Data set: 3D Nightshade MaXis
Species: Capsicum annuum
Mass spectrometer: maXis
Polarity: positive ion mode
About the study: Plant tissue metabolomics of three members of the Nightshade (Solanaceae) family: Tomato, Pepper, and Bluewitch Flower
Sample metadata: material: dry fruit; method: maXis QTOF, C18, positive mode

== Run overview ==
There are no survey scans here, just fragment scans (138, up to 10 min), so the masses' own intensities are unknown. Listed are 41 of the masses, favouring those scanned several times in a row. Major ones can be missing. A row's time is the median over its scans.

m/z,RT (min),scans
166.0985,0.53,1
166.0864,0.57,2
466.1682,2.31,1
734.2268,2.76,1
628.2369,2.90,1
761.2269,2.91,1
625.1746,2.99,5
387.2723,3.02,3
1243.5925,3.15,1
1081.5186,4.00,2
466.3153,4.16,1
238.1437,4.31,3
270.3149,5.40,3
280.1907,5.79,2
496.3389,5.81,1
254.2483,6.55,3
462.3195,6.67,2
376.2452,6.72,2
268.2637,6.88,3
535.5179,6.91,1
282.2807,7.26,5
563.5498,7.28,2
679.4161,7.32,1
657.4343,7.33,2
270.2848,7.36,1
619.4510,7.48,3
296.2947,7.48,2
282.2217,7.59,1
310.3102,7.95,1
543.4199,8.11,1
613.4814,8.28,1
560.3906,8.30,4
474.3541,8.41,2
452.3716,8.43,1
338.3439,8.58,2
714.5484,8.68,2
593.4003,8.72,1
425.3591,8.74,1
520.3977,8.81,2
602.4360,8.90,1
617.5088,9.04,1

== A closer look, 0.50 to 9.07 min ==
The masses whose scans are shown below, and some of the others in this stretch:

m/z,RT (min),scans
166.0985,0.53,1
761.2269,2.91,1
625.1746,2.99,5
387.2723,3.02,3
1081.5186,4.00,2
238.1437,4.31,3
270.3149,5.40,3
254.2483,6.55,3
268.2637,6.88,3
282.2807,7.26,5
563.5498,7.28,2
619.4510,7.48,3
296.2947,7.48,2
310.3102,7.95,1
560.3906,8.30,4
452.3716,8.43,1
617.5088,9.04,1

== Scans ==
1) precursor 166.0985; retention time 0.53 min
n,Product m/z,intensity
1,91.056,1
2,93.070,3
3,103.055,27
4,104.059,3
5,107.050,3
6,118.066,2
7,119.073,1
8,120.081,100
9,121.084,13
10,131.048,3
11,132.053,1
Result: Small ions: 120.081 C8H10N+. Commonly read as 120.081 (phenylalanine immonium), though other structures fit. Formula candidates: C8H12N3O+, score 0.17.

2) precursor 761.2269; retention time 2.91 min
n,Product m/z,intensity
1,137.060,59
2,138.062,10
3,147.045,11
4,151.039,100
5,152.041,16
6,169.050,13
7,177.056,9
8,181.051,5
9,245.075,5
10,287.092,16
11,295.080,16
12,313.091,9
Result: Ion formula probably C36H41O18+.
Peak assignments: m/z 313.091 C14H17O8+ | m/z 295.080 C14H15O7+ | m/z 287.092 C16H15O5+ | m/z 169.050 C8H9O4+ | m/z 151.039 C8H7O3+ | m/z 147.045 C9H7O2+ | m/z 137.060 C8H9O2+

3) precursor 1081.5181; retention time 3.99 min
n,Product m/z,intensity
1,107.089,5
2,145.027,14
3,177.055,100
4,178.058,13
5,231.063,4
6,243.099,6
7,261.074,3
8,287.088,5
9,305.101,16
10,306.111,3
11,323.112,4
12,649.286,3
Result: Ion formula probably C54H81O22+. This ion alone may not settle the call.
Peak assignments: m/z 323.112 C16H19O7+ | m/z 305.101 C16H17O6+ | m/z 243.099 C15H15O3+ | m/z 177.055 C10H9O3+ | m/z 145.027 C9H5O2+

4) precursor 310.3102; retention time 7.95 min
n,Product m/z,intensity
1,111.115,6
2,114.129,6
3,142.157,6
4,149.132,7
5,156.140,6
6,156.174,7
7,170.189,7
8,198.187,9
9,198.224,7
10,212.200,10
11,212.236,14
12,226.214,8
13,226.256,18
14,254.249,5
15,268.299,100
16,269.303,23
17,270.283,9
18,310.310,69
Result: Ion formula probably C20H40NO+.
Peak assignments: m/z 310.310 C20H40NO+ (precursor) | m/z 268.299 C18H38N+ (C2H2O lost) | m/z 254.249 C16H32NO+ (C4H8 lost) | m/z 212.236 C14H30N+ (C6H10O lost) | m/z 212.200 C13H26NO+ (C7H14 lost) | m/z 156.174 C10H22N+ | m/z 149.132 C11H17+ | m/z 114.129 C7H16N+

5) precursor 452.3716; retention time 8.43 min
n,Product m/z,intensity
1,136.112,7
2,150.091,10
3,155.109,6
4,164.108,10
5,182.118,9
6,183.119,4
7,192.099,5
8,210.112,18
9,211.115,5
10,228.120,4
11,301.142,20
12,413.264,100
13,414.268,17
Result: Small ions: 164.108 C10H14NO+, 136.112 C9H14N+.

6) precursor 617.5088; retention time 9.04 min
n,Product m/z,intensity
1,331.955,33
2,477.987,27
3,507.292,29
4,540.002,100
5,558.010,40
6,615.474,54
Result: Ion formula probably C39H69O5+. This scan alone may not settle the call. Much of the strong signal is not assigned to this ion.

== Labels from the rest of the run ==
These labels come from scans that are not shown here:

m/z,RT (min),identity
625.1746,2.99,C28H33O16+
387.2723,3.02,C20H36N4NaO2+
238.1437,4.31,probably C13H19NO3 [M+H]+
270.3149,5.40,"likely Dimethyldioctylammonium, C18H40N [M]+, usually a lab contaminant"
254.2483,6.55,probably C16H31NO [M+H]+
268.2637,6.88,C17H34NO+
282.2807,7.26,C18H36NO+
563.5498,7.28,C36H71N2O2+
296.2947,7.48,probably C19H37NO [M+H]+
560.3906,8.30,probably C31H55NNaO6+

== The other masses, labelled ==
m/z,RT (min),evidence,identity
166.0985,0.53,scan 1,unlabelled
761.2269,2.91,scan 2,tentatively C36H41O18+
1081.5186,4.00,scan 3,tentatively C54H81O22+
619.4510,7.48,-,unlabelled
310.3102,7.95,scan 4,tentatively C20H40NO+
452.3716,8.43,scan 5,unlabelled
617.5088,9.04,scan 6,tentatively C39H69O5+ (the spectrum may be mixed)